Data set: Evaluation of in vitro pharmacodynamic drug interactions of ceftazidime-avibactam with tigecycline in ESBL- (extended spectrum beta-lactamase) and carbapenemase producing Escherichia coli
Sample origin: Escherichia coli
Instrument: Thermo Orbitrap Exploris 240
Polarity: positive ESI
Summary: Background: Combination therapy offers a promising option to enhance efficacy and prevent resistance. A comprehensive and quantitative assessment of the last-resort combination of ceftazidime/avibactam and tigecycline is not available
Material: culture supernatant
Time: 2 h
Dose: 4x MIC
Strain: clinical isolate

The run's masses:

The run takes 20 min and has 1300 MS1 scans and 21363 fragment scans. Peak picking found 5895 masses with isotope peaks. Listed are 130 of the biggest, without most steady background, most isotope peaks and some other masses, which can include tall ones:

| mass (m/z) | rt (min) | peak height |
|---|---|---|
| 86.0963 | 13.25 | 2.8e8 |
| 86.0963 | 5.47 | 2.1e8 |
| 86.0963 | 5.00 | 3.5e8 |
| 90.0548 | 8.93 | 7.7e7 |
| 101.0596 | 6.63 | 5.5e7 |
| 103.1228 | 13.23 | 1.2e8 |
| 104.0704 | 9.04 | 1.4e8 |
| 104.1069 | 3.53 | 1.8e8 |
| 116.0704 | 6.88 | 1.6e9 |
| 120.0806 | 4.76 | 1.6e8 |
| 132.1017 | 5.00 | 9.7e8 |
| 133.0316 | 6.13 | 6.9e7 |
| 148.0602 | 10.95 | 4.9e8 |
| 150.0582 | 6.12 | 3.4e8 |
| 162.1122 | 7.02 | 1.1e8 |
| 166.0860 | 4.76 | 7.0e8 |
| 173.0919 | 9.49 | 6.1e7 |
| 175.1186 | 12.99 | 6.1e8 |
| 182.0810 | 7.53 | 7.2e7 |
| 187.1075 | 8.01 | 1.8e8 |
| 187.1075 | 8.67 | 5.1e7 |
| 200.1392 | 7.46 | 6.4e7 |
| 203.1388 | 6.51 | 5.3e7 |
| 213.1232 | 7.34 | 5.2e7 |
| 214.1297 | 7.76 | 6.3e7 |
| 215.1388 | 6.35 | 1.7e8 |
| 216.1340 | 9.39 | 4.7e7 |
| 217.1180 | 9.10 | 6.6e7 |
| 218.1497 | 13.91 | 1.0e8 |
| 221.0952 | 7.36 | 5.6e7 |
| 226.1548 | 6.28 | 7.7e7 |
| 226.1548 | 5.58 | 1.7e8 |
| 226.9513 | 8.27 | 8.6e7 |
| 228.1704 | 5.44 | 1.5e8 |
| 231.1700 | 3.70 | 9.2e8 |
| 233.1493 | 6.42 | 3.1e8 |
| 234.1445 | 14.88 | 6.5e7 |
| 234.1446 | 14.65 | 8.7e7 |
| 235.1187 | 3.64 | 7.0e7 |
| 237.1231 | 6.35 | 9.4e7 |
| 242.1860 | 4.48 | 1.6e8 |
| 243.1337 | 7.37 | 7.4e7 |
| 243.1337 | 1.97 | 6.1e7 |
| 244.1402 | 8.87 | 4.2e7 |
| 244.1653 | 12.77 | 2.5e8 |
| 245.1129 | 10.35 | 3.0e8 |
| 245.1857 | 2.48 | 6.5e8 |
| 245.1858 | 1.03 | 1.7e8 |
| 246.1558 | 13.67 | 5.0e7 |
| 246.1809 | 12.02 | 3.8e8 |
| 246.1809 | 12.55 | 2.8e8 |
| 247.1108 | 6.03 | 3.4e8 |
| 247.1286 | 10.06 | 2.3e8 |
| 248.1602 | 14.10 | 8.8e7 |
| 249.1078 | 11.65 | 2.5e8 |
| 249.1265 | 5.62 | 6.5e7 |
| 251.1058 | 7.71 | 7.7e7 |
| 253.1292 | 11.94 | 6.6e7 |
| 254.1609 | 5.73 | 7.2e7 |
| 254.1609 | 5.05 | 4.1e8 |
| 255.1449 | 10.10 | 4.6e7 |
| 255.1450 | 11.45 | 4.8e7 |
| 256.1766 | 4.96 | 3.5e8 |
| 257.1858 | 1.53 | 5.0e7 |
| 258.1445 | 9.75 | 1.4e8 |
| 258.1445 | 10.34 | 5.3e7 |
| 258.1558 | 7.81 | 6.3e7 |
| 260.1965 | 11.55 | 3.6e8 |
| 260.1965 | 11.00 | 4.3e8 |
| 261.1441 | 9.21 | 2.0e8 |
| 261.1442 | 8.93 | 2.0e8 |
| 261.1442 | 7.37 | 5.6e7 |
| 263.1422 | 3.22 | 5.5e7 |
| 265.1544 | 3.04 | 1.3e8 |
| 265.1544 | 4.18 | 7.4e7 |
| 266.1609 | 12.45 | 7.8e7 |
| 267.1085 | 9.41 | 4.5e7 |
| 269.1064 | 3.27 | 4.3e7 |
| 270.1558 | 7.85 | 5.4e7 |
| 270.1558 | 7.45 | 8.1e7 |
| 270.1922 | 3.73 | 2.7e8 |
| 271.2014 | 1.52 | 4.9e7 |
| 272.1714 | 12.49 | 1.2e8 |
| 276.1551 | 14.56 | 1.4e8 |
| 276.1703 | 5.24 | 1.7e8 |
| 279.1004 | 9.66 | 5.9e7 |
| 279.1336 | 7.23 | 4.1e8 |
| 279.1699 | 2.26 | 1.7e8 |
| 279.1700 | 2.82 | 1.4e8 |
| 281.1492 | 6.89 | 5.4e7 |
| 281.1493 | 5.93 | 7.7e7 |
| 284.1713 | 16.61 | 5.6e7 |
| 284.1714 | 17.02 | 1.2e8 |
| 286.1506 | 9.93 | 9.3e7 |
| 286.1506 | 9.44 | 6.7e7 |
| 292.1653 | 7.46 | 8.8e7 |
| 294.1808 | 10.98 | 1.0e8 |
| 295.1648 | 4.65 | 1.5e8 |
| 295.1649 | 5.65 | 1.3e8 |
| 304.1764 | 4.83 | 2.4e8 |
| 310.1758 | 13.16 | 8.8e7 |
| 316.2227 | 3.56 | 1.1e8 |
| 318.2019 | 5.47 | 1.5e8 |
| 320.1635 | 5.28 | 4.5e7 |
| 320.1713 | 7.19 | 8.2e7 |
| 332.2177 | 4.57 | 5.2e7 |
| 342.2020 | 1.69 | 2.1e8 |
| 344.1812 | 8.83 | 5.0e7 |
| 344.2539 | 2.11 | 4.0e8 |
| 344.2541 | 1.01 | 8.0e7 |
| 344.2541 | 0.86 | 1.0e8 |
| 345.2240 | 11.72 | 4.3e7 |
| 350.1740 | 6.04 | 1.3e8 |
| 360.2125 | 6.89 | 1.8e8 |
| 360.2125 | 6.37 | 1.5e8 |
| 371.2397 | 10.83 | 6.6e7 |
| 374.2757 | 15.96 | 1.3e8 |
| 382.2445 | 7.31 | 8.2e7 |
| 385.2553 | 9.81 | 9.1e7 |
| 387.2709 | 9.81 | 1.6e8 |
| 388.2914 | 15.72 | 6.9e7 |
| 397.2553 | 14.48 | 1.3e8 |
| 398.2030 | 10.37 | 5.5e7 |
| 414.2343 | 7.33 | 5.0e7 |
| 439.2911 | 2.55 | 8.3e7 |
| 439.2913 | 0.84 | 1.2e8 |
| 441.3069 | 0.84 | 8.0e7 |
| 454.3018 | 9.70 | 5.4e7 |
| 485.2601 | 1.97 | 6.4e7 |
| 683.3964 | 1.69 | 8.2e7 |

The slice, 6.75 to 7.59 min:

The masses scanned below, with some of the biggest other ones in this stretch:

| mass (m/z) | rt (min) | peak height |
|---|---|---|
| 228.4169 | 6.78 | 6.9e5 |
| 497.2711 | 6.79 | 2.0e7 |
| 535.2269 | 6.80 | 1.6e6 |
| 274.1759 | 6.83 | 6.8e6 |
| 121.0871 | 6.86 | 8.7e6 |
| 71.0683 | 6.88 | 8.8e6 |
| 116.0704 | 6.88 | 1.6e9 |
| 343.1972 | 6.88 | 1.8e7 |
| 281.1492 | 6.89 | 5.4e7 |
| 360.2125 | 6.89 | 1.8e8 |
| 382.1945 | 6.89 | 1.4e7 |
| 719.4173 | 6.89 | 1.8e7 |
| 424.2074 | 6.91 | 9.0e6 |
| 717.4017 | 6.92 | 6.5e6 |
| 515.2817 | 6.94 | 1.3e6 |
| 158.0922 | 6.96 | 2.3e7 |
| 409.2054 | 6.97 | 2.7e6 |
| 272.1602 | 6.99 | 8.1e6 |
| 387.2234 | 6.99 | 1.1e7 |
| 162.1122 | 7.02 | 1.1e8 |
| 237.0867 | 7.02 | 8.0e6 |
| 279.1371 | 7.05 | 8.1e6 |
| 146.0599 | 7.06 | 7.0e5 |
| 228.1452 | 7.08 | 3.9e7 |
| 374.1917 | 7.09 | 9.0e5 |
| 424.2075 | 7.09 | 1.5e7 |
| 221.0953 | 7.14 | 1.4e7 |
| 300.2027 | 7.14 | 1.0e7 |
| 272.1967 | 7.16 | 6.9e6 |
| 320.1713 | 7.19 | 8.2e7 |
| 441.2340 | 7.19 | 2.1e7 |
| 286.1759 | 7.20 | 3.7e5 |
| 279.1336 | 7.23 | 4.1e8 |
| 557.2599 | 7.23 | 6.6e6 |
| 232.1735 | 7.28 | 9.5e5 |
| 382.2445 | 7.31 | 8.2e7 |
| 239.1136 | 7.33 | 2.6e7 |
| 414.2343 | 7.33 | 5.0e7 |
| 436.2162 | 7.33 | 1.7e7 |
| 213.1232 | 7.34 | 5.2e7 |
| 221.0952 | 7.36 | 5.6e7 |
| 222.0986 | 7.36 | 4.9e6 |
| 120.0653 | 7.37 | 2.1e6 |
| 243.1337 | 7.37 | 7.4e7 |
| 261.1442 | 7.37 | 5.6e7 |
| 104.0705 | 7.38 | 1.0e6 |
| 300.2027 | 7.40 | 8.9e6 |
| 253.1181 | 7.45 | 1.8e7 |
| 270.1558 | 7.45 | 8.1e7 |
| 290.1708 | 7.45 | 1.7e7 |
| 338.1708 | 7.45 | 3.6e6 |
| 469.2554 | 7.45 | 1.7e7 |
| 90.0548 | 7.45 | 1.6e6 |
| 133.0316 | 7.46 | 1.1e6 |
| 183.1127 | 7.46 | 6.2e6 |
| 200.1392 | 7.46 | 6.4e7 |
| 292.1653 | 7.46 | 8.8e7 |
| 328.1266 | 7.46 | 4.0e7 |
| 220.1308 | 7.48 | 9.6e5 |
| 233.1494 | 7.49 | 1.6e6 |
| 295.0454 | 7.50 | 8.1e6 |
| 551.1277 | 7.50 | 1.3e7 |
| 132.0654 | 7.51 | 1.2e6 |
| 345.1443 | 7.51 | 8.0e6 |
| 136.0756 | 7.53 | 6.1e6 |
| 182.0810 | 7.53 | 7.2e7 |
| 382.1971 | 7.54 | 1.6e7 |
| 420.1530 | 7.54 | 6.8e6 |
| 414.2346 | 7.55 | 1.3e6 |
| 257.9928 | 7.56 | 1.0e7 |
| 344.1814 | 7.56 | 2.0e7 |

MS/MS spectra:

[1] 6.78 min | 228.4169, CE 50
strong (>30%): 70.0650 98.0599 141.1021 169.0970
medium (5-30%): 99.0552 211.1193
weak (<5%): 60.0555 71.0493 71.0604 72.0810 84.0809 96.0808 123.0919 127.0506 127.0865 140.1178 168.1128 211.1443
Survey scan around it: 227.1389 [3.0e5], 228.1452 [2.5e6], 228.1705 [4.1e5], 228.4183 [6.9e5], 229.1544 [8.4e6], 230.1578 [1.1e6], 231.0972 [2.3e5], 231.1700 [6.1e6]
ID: No confident match or formula. The spectrum may be mixed.

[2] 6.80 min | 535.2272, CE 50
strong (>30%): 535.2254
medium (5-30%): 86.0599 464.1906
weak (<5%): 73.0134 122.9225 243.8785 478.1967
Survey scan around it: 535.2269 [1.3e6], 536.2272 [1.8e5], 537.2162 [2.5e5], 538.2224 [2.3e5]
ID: [M+K]+ of C22H36N6O7; a weak lead is CC(NC(=O)C1CCCN1C(=O)CNC(=O)C(NC(=O)C1CCCN1C(=O)CN)C(C)C)C(=O)O or something close to it. Likely class: Polypeptides. This ion alone may not settle the call.
Peaks:
  m/z 535.2254 C22H36KN6O7+ precursor
  m/z 464.1906 C19H31KN5O6+
  m/z 86.0599 C4H8NO+

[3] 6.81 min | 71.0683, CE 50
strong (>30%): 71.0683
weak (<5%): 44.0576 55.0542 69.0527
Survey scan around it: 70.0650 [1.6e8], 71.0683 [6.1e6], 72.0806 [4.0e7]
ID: Ion formula C4H8N+; adduct and structure open. The selected precursor is its M+1 isotope peak.

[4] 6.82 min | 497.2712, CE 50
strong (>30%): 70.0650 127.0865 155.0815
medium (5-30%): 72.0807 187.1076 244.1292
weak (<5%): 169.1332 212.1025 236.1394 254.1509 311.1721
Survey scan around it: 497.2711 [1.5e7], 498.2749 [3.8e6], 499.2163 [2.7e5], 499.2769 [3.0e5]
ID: Appears at about the same time as scan 2, and together they fit one molecule, C22H36N6O7, as [M+K]+ there and [M+H]+ here. [M+H]+ of C22H36N6O7; a weak lead is CC(NC(=O)C1CCCN1C(=O)CNC(=O)C(NC(=O)C1CCCN1C(=O)CN)C(C)C)C(=O)O or something close to it. Likely class: Polypeptides.
Peaks:
  m/z 244.1292 C10H18N3O4+
  m/z 236.1394 C12H18N3O2+
  m/z 187.1076 C8H15N2O3+
  m/z 169.1332 C9H17N2O+
  m/z 155.0815 C7H11N2O2+
  m/z 127.0865 C6H11N2O+
  m/z 72.0807 C4H10N+
  m/z 70.0650 C4H8N+

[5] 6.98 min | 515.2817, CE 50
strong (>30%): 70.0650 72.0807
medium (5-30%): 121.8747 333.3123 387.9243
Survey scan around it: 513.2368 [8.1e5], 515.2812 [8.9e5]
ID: Ion formula C22H39N6O8+; adduct and structure open. This ion alone may not settle the call.
Peaks:
  m/z 72.0807 C4H10N+
  m/z 70.0650 C4H8N+

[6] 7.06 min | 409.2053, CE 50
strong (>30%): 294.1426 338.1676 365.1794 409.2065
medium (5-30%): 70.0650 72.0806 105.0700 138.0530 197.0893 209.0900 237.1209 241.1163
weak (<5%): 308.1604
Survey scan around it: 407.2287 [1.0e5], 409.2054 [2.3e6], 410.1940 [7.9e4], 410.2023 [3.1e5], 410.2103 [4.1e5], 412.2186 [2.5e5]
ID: C17H30N4NaO6+; most likely C17H30N4O6 as [M+Na]+. No structure assigned.
Structure candidates for C17H30N4O6 [M+Na]+, most likely first:
  CC(NC(=O)C1CCCN1C(=O)C(NC(=O)C(N)C(C)O)C(C)C)C(=O)O (in silico) 0.19
  CC(C)C(NC(=O)C(N)C(C)O)C(=O)N1CCCC1C(=O)N(C)CC(=O)O 0.08
  something else 0.73
Peaks:
  m/z 409.2065 C17H30N4NaO6+ precursor
  m/z 365.1794 C15H26N4NaO5+
  m/z 338.1676 C14H25N3NaO5+
  m/z 308.1604 C15H22N3O4+
  m/z 294.1426 C12H21N3NaO4+
  m/z 241.1163 C9H18N2NaO4+
  m/z 237.1209 C10H18N2NaO3+
  m/z 209.0900 C8H14N2NaO3+
  m/z 197.0893 C7H14N2NaO3+
  m/z 138.0530 C5H9NNaO2+
  m/z 105.0700 C8H9+
  m/z 72.0806 C4H10N+
  m/z 70.0650 C4H8N+

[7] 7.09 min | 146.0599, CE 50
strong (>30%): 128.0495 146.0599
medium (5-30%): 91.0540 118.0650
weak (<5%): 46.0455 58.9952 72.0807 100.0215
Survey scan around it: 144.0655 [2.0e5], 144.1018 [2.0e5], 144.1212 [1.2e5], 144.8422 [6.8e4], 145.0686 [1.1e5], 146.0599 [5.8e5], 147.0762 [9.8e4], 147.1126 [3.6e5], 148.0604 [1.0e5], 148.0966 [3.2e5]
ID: Ion formula C9H8NO+; adduct and structure open. Possibly formed in the source.
Peaks:
  m/z 146.0599 C9H8NO+ precursor
  m/z 128.0495 C9H6N+
  m/z 118.0650 C8H8N+
  m/z 91.0540 C7H7+

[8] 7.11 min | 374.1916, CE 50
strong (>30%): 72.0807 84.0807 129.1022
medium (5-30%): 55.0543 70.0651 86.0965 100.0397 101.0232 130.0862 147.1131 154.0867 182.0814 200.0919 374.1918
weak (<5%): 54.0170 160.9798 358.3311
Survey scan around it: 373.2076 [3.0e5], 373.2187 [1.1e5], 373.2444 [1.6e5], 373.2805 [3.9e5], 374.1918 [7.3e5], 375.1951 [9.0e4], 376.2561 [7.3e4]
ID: C16H28N3O7+; most likely C16H27N3O7 as [M+H]+. No structure assigned.
Structure candidates for C16H27N3O7 [M+H]+, most likely first:
  CC(C)C(NC(=O)C(=O)CCC(=O)O)C(=O)NC(CCCCN)C(=O)O (in silico) 0.16
  something else 0.84
Peaks:
  m/z 374.1918 C16H28N3O7+ precursor
  m/z 200.0919 C9H14NO4+
  m/z 182.0814 C9H12NO3+
  m/z 154.0867 C8H12NO2+
  m/z 147.1131 C6H15N2O2+
  m/z 130.0862 C6H12NO2+
  m/z 129.1022 C6H13N2O+
  m/z 101.0232 C4H5O3+
  m/z 100.0397 C4H6NO2+
  m/z 86.0965 C5H12N+
  m/z 84.0807 C5H10N+
  m/z 72.0807 C4H10N+
  m/z 70.0651 C4H8N+
  m/z 55.0543 C4H7+

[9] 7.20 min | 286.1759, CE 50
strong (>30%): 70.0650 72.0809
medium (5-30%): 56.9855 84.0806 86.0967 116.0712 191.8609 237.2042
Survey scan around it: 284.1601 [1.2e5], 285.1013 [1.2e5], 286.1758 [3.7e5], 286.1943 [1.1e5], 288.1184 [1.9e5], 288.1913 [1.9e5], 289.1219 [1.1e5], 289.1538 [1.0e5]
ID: C13H24N3O4+; most likely C13H23N3O4 as [M+H]+. No structure assigned.
Peaks:
  m/z 116.0712 C5H10NO2+
  m/z 86.0967 C5H12N+
  m/z 84.0806 C5H10N+
  m/z 72.0809 C4H10N+
  m/z 70.0650 C4H8N+

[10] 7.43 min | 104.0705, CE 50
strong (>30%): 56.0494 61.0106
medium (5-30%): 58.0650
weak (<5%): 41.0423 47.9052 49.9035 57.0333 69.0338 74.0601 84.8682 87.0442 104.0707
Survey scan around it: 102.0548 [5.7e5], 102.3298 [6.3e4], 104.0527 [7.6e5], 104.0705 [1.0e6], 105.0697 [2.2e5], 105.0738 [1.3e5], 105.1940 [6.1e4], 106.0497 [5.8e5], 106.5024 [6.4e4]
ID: C4H10NO2+; most likely C4H9NO2 as [M+H]+. No structure assigned.

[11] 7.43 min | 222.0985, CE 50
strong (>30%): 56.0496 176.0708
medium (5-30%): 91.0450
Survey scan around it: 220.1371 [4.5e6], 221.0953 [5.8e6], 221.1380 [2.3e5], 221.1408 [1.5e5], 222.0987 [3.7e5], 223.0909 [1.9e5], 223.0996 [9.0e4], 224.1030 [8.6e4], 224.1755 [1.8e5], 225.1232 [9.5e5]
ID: Ion formula C8H17N2O3S+; adduct and structure open. The selected precursor is its M+1 isotope peak.

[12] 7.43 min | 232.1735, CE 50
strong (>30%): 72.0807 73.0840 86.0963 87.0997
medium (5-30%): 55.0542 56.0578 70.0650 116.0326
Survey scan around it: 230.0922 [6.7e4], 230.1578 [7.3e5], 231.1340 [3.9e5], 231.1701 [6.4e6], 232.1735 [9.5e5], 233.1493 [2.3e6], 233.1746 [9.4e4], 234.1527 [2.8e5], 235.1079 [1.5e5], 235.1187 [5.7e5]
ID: [M+H]+ of C11H22N2O3; a weak lead is ValylIsoleucine, CCC(C)C(NC(=O)C(N)C(C)C)C(=O)O or something close to it. Likely class: Carboxylic acids and derivatives. The selected precursor is its M+1 isotope peak.

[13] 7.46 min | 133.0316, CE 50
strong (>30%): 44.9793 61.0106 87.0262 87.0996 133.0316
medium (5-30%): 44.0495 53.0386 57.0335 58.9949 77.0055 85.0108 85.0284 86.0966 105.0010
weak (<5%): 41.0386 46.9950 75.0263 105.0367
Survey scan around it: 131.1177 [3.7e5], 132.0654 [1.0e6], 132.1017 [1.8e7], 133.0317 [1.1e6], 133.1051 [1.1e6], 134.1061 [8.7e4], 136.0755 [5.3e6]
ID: Mass differences fit CH2O2 to 87.0262. Small ions: 85.0284 C4H5O2+, 57.0335 C3H5O+, 53.0386 C4H5+. The spectrum may be mixed.

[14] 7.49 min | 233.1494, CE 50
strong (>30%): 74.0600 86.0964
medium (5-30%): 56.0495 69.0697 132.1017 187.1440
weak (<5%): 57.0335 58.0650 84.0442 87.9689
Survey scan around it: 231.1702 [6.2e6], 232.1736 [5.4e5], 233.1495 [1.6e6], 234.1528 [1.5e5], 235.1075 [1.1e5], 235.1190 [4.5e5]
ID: C10H21N2O4+; most likely C10H20N2O4 as [M+H]+. No structure assigned.
Peaks:
  m/z 187.1440 C9H19N2O2+
  m/z 132.1017 C6H14NO2+
  m/z 86.0964 C5H12N+
  m/z 84.0442 C4H6NO+
  m/z 74.0600 C3H8NO+
  m/z 69.0697 C5H9+
  m/z 58.0650 C3H8N+
  m/z 56.0495 C3H6N+

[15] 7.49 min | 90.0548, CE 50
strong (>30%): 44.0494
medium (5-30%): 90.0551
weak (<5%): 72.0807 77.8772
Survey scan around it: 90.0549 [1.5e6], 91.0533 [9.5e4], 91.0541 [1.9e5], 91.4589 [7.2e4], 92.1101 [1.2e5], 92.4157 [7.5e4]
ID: C3H8NO2+; most likely C3H7NO2 as [M+H]+. No structure assigned.
Structure candidates for C3H7NO2 [M+H]+, most likely first:
  Alanine, CC(N)C(=O)O 0.34
  Sarcosine, CNCC(=O)O 0.04
  something else 0.62
Peaks:
  m/z 90.0551 C3H8NO2+ precursor
  m/z 44.0494 C2H6N+

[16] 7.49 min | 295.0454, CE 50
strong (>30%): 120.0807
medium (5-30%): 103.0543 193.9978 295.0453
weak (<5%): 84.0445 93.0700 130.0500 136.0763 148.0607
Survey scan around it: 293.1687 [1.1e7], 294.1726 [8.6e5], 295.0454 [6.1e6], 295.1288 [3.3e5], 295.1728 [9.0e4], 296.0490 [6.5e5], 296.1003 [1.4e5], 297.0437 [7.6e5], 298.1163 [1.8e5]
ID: Small ions: 103.0543 C8H7+.

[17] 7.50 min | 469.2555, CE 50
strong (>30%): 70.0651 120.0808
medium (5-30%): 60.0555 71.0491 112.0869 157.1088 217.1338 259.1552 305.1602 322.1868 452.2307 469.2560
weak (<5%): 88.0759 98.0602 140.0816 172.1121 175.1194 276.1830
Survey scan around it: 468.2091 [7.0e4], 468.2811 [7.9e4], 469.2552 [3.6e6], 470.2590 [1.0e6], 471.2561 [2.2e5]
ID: Likely Arg-Phe-Phe, NC(N)=NCCCC(N)C(=O)NC(Cc1ccccc1)C(=O)NC(Cc1ccccc1)C(=O)O or a close isomer (C24H32N6O4, [M+H]+).
Peaks:
  m/z 469.2560 C24H33N6O4+ precursor
  m/z 322.1868 C15H24N5O3+
  m/z 305.1602 C15H21N4O3+
  m/z 259.1552 C14H19N4O+
  m/z 217.1338 C13H17N2O+
  m/z 157.1088 C6H13N4O+
  m/z 140.0816 C6H10N3O+
  m/z 120.0808 C8H10N+
  m/z 112.0869 C5H10N3+
  m/z 71.0491 C4H7O+
  m/z 70.0651 C4H8N+

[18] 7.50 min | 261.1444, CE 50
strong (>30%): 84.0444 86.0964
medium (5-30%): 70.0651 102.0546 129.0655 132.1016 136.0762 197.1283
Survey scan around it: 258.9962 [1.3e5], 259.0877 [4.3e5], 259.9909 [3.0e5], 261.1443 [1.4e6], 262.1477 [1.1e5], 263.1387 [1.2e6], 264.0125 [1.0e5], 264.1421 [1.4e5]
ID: [M+H]+ of C11H20N2O5; a weak lead is Glu-Leu, CC(C)CC(NC(=O)C(N)CCC(=O)O)C(=O)O or something close to it.
Structure candidates for C11H20N2O5 [M+H]+, most likely first:
  Glu-Leu, CC(C)CC(NC(=O)C(N)CCC(=O)O)C(=O)O 0.44
  glutamylisoleucine, CCC(C)C(NC(=O)C(N)CCC(=O)O)C(=O)O 0.04
  something else 0.52
Peaks:
  m/z 197.1283 C10H17N2O2+
  m/z 136.0762 C8H10NO+
  m/z 132.1016 C6H14NO2+
  m/z 129.0655 C5H9N2O2+
  m/z 102.0546 C4H8NO2+
  m/z 86.0964 C5H12N+
  m/z 84.0444 C4H6NO+
  m/z 70.0651 C4H8N+

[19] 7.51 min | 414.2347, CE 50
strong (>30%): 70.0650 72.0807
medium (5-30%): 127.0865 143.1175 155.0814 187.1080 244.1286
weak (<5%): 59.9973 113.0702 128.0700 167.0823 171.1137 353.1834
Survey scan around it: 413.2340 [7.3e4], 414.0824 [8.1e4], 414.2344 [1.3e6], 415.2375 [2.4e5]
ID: [M+H]+ of C18H31N5O6; a weak lead is CC(N)C(=O)NC(C(=O)NCC(=O)N1CCCC1C(=O)NC(C)C(=O)O)C(C)C or something close to it. Likely class: Polypeptides.
Structure candidates for C18H31N5O6 [M+H]+, most likely first:
  CC(N)C(=O)NC(C(=O)NCC(=O)N1CCCC1C(=O)NC(C)C(=O)O)C(C)C 0.39
  CC(NC(=O)C1CCCN1C(=O)CNC(=O)C(C)NC(=O)C(N)C(C)C)C(=O)O (in silico) 0.03
  something else 0.58
Peaks:
  m/z 244.1286 C10H18N3O4+
  m/z 187.1080 C8H15N2O3+
  m/z 155.0814 C7H11N2O2+
  m/z 143.1175 C7H15N2O+
  m/z 127.0865 C6H11N2O+
  m/z 72.0807 C4H10N+
  m/z 70.0650 C4H8N+

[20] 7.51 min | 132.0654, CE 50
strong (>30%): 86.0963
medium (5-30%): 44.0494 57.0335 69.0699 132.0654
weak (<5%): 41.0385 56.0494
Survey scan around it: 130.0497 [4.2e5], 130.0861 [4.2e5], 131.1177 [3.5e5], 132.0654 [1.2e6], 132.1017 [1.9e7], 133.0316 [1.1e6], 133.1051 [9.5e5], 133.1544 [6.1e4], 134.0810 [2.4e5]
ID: Ion formula C5H10NO3+; adduct and structure open. Some main peaks are unassigned, so the spectrum may be mixed. The spectrum may be mixed.

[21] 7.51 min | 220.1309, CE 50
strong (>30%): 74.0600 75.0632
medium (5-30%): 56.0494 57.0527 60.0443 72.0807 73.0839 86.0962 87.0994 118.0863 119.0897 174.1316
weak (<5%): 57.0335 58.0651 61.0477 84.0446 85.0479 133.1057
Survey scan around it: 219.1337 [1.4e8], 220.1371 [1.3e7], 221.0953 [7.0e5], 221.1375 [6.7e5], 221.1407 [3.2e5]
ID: Small ions: 118.0863 C5H12NO2+, 86.0962 C5H12N+, 74.0600 C3H8NO+, 72.0807 C4H10N+, 60.0443 C2H6NO+, 56.0494 C3H6N+. The spectrum may be mixed.

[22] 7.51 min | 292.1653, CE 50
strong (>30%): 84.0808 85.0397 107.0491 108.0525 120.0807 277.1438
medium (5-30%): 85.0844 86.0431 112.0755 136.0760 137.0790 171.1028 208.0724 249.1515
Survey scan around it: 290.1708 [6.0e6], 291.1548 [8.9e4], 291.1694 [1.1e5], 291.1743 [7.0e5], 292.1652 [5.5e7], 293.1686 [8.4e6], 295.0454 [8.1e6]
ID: C15H22N3O3+; most likely C15H21N3O3 as [M+H]+. No structure assigned. Likely class: Carboxylic acids and derivatives. A better scan would help confirm this.
Peaks:
  m/z 208.0724 C9H10N3O3+
  m/z 136.0760 C8H10NO+
  m/z 120.0807 C8H10N+
  m/z 112.0755 C6H10NO+
  m/z 107.0491 C7H7O+
  m/z 85.0397 C3H5N2O+
  m/z 84.0808 C5H10N+

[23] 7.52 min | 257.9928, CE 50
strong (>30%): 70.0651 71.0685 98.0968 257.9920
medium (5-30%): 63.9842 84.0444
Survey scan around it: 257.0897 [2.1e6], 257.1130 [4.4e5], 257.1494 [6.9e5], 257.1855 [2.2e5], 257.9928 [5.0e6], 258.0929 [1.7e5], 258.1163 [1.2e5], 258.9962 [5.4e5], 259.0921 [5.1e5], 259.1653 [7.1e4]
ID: No confident match or formula.

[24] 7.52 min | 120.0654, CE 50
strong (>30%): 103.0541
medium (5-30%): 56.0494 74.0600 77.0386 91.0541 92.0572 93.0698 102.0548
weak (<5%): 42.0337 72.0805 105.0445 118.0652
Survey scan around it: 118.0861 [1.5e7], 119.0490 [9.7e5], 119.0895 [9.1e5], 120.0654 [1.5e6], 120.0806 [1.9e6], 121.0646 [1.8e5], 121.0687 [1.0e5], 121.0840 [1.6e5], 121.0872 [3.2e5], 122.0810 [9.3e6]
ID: Ion formula C4H10NO3+; adduct and structure open. The spectrum may be mixed.

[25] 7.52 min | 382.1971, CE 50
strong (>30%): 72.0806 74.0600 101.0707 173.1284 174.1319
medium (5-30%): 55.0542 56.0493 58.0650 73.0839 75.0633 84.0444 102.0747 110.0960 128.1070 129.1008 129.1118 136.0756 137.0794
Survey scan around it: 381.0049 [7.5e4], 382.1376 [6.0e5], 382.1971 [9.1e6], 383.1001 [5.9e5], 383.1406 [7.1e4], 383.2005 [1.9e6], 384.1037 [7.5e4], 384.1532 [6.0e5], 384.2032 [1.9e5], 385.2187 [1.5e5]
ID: [M+H]+ of C18H27N3O6; a weak lead is Thr-Val-Tyr, CC(C)C(NC(=O)C(N)C(C)O)C(=O)NC(Cc1ccc(O)cc1)C(=O)O or something close to it.
Peaks:
  m/z 173.1284 C8H17N2O2+
  m/z 136.0756 C8H10NO+
  m/z 128.1070 C7H14NO+
  m/z 110.0960 C7H12N+
  m/z 101.0707 C4H9N2O+
  m/z 84.0444 C4H6NO+
  m/z 74.0600 C3H8NO+
  m/z 72.0806 C4H10N+
  m/z 58.0650 C3H8N+
  m/z 56.0493 C3H6N+
  m/z 55.0542 C4H7+

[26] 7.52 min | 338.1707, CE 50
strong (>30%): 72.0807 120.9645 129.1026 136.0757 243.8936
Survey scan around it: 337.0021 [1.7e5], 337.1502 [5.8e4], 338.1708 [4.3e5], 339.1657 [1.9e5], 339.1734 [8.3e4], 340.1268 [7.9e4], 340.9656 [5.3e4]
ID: [M+H]+ of C16H23N3O5; a weak lead is Gly-Val-Tyr, CC(C)C(NC(=O)CN)C(=O)NC(Cc1ccc(O)cc1)C(=O)O or something close to it.
Structure candidates for C16H23N3O5 [M+H]+, most likely first:
  Gly-Val-Tyr, CC(C)C(NC(=O)CN)C(=O)NC(Cc1ccc(O)cc1)C(=O)O 0.28
  Tyr-Gly-Val, CC(C)C(NC(=O)CNC(=O)C(N)Cc1ccc(O)cc1)C(=O)O 0.10
  something else 0.62
Peaks:
  m/z 136.0757 C8H10NO+
  m/z 129.1026 C6H13N2O+
  m/z 72.0807 C4H10N+

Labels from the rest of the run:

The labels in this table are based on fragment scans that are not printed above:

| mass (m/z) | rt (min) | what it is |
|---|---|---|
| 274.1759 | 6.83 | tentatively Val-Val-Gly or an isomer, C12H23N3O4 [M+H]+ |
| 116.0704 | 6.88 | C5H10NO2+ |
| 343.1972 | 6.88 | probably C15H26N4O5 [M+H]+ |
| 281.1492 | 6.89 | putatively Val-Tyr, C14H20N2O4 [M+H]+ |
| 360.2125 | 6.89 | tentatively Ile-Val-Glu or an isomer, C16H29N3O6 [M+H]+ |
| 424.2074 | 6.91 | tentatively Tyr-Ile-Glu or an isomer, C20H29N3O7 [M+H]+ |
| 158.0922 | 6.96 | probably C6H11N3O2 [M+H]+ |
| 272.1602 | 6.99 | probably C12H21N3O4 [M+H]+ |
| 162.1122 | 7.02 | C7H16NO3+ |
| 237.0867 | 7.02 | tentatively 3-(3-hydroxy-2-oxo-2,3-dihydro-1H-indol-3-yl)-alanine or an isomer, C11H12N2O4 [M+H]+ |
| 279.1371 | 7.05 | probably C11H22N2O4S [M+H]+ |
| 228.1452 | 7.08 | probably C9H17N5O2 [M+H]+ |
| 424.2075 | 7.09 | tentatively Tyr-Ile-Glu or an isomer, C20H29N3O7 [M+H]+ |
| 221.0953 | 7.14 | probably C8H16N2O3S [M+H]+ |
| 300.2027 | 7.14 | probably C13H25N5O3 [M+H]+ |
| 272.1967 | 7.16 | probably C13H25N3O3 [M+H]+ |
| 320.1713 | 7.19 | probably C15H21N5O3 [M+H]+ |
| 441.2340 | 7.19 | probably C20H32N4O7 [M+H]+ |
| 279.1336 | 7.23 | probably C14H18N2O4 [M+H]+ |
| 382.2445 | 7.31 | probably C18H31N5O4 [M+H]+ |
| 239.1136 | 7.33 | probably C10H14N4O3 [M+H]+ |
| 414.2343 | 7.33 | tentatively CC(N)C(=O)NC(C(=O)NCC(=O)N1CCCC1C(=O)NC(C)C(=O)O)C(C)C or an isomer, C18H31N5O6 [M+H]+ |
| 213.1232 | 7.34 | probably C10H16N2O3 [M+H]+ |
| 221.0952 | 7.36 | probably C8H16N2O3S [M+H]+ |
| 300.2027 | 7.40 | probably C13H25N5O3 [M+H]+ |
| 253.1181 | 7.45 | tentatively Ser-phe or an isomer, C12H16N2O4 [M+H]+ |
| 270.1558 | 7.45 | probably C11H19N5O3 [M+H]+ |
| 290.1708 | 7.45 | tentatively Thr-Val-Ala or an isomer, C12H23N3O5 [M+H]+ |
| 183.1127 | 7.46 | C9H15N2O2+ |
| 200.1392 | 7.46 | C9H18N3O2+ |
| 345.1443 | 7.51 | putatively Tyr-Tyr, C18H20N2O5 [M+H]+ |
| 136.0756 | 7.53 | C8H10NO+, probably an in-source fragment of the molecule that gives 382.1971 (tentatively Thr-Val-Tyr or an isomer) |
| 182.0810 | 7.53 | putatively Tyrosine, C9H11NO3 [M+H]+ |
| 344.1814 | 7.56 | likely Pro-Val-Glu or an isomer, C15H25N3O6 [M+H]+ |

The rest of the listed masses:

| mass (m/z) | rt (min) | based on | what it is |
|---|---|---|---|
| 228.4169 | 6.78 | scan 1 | unknown |
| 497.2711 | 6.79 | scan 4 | tentatively CC(NC(=O)C1CCCN1C(=O)CNC(=O)C(NC(=O)C1CCCN1C(=O)CN)C(C)C)C(=O)O or an isomer, C22H36N6O7 [M+H]+ |
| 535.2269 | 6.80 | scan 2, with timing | probably [M+K]+ of the molecule that gives 497.2711 (C22H36N6O7) |
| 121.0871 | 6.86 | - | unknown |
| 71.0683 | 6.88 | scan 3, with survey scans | probably an isotope peak of 70.0650 |
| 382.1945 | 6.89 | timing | probably [M+Na]+ of the molecule that gives 360.2125 (tentatively Ile-Val-Glu or an isomer) |
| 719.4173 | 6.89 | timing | probably [2M+H]+ of the molecule that gives 360.2125 (tentatively Ile-Val-Glu or an isomer) |
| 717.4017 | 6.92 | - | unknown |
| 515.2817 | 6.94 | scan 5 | probably C22H39N6O8+ |
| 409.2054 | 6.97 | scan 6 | probably C17H30N4O6 [M+Na]+ |
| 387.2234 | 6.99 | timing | probably [M+H]+ of the molecule that gives 409.2054 (C17H30N4O6) |
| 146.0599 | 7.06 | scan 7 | C9H8NO+ |
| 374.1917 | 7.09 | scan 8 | probably C16H27N3O7 [M+H]+ |
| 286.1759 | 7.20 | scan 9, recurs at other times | probably C13H23N3O4 [M+H]+ (perhaps background, or a peak's tail) |
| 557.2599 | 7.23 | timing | probably [2M+H]+ of the molecule that gives 279.1336 (C14H18N2O4) |
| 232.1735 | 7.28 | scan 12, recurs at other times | perhaps an isotope peak of C11H23N2O3+ (perhaps background, or a peak's tail) |
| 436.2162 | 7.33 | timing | probably [M+Na]+ of the molecule that gives 414.2343 (C18H31N5O6) |
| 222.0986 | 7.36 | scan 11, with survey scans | probably an isotope peak of 221.0952 |
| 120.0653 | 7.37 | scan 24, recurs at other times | probably C4H10NO3+ (the spectrum may be mixed) (perhaps background, or a peak's tail) |
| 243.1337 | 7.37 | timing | probably [M+H-H2O]+ of the molecule that gives 261.1442 (tentatively Glu-Leu or an isomer) |
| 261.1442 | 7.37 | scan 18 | tentatively Glu-Leu or an isomer, C11H20N2O5 [M+H]+ |
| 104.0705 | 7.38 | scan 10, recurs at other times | probably C4H9NO2 [M+H]+ (perhaps background, or a peak's tail) |
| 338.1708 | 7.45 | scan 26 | tentatively Gly-Val-Tyr or an isomer, C16H23N3O5 [M+H]+ |
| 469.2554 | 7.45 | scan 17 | likely Arg-Phe-Phe or an isomer, C24H32N6O4 [M+H]+ |
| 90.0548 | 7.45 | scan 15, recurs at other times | probably C3H7NO2 [M+H]+ (perhaps background, or a peak's tail) |
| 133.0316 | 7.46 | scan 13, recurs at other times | unknown (perhaps background, or a peak's tail) |
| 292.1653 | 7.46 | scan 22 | probably C15H21N3O3 [M+H]+ |
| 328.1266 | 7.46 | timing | probably [M+K]+ of the molecule that gives 290.1708 (tentatively Thr-Val-Ala or an isomer) |
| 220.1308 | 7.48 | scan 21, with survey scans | probably an isotope peak of 219.1338 |
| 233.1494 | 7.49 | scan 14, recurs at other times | probably C10H20N2O4 [M+H]+ (perhaps background, or a peak's tail) |
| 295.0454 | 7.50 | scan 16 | unknown |
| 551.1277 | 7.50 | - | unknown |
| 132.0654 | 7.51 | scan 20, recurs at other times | probably C5H10NO3+ (the spectrum may be mixed) (perhaps background, or a peak's tail) |
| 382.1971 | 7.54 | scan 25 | tentatively Thr-Val-Tyr or an isomer, C18H27N3O6 [M+H]+ |
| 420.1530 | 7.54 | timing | probably [M+K]+ of the molecule that gives 382.1971 (tentatively Thr-Val-Tyr or an isomer) |
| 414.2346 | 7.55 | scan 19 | tentatively CC(N)C(=O)NC(C(=O)NCC(=O)N1CCCC1C(=O)NC(C)C(=O)O)C(C)C or an isomer, C18H31N5O6 [M+H]+ |
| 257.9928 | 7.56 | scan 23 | unknown |

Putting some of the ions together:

- At 6.79 min, 2 masses probably come from one molecule, tentatively CC(NC(=O)C1CCCN1C(=O)CNC(=O)C(NC(=O)C1CCCN1C(=O)CN)C(C)C)C(=O)O or an isomer (C22H36N6O7): 497.2711 [M+H]+ and 535.2269 [M+K]+.
- At 6.89 min, 3 masses probably come from one molecule, tentatively Ile-Val-Glu or an isomer (C16H29N3O6): 360.2125 [M+H]+, 382.1945 [M+Na]+ and 719.4173 [2M+H]+.
- At 6.97 min, 2 masses probably come from one molecule, C17H30N4O6: 409.2054 [M+Na]+ and 387.2234 [M+H]+.
- At 7.23 min, 2 masses probably come from one molecule, C14H18N2O4: 279.1336 [M+H]+ and 557.2599 [2M+H]+.
- At 7.33 min, 2 masses probably come from one molecule, tentatively CC(N)C(=O)NC(C(=O)NCC(=O)N1CCCC1C(=O)NC(C)C(=O)O)C(C)C or an isomer (C18H31N5O6): 414.2343 [M+H]+ and 436.2162 [M+Na]+.
- At 7.37 min, 2 masses probably come from one molecule, tentatively Glu-Leu or an isomer (C11H20N2O5): 261.1442 [M+H]+ and 243.1337 [M+H-H2O]+.
- At 7.45 min, 2 masses probably come from one molecule, tentatively Thr-Val-Ala or an isomer (C12H23N3O5): 290.1708 [M+H]+ and 328.1266 [M+K]+.
- At 7.54 min, 3 masses probably come from one molecule, tentatively Thr-Val-Tyr or an isomer (C18H27N3O6): 382.1971 [M+H]+, 420.1530 [M+K]+ and 136.0756 fragment.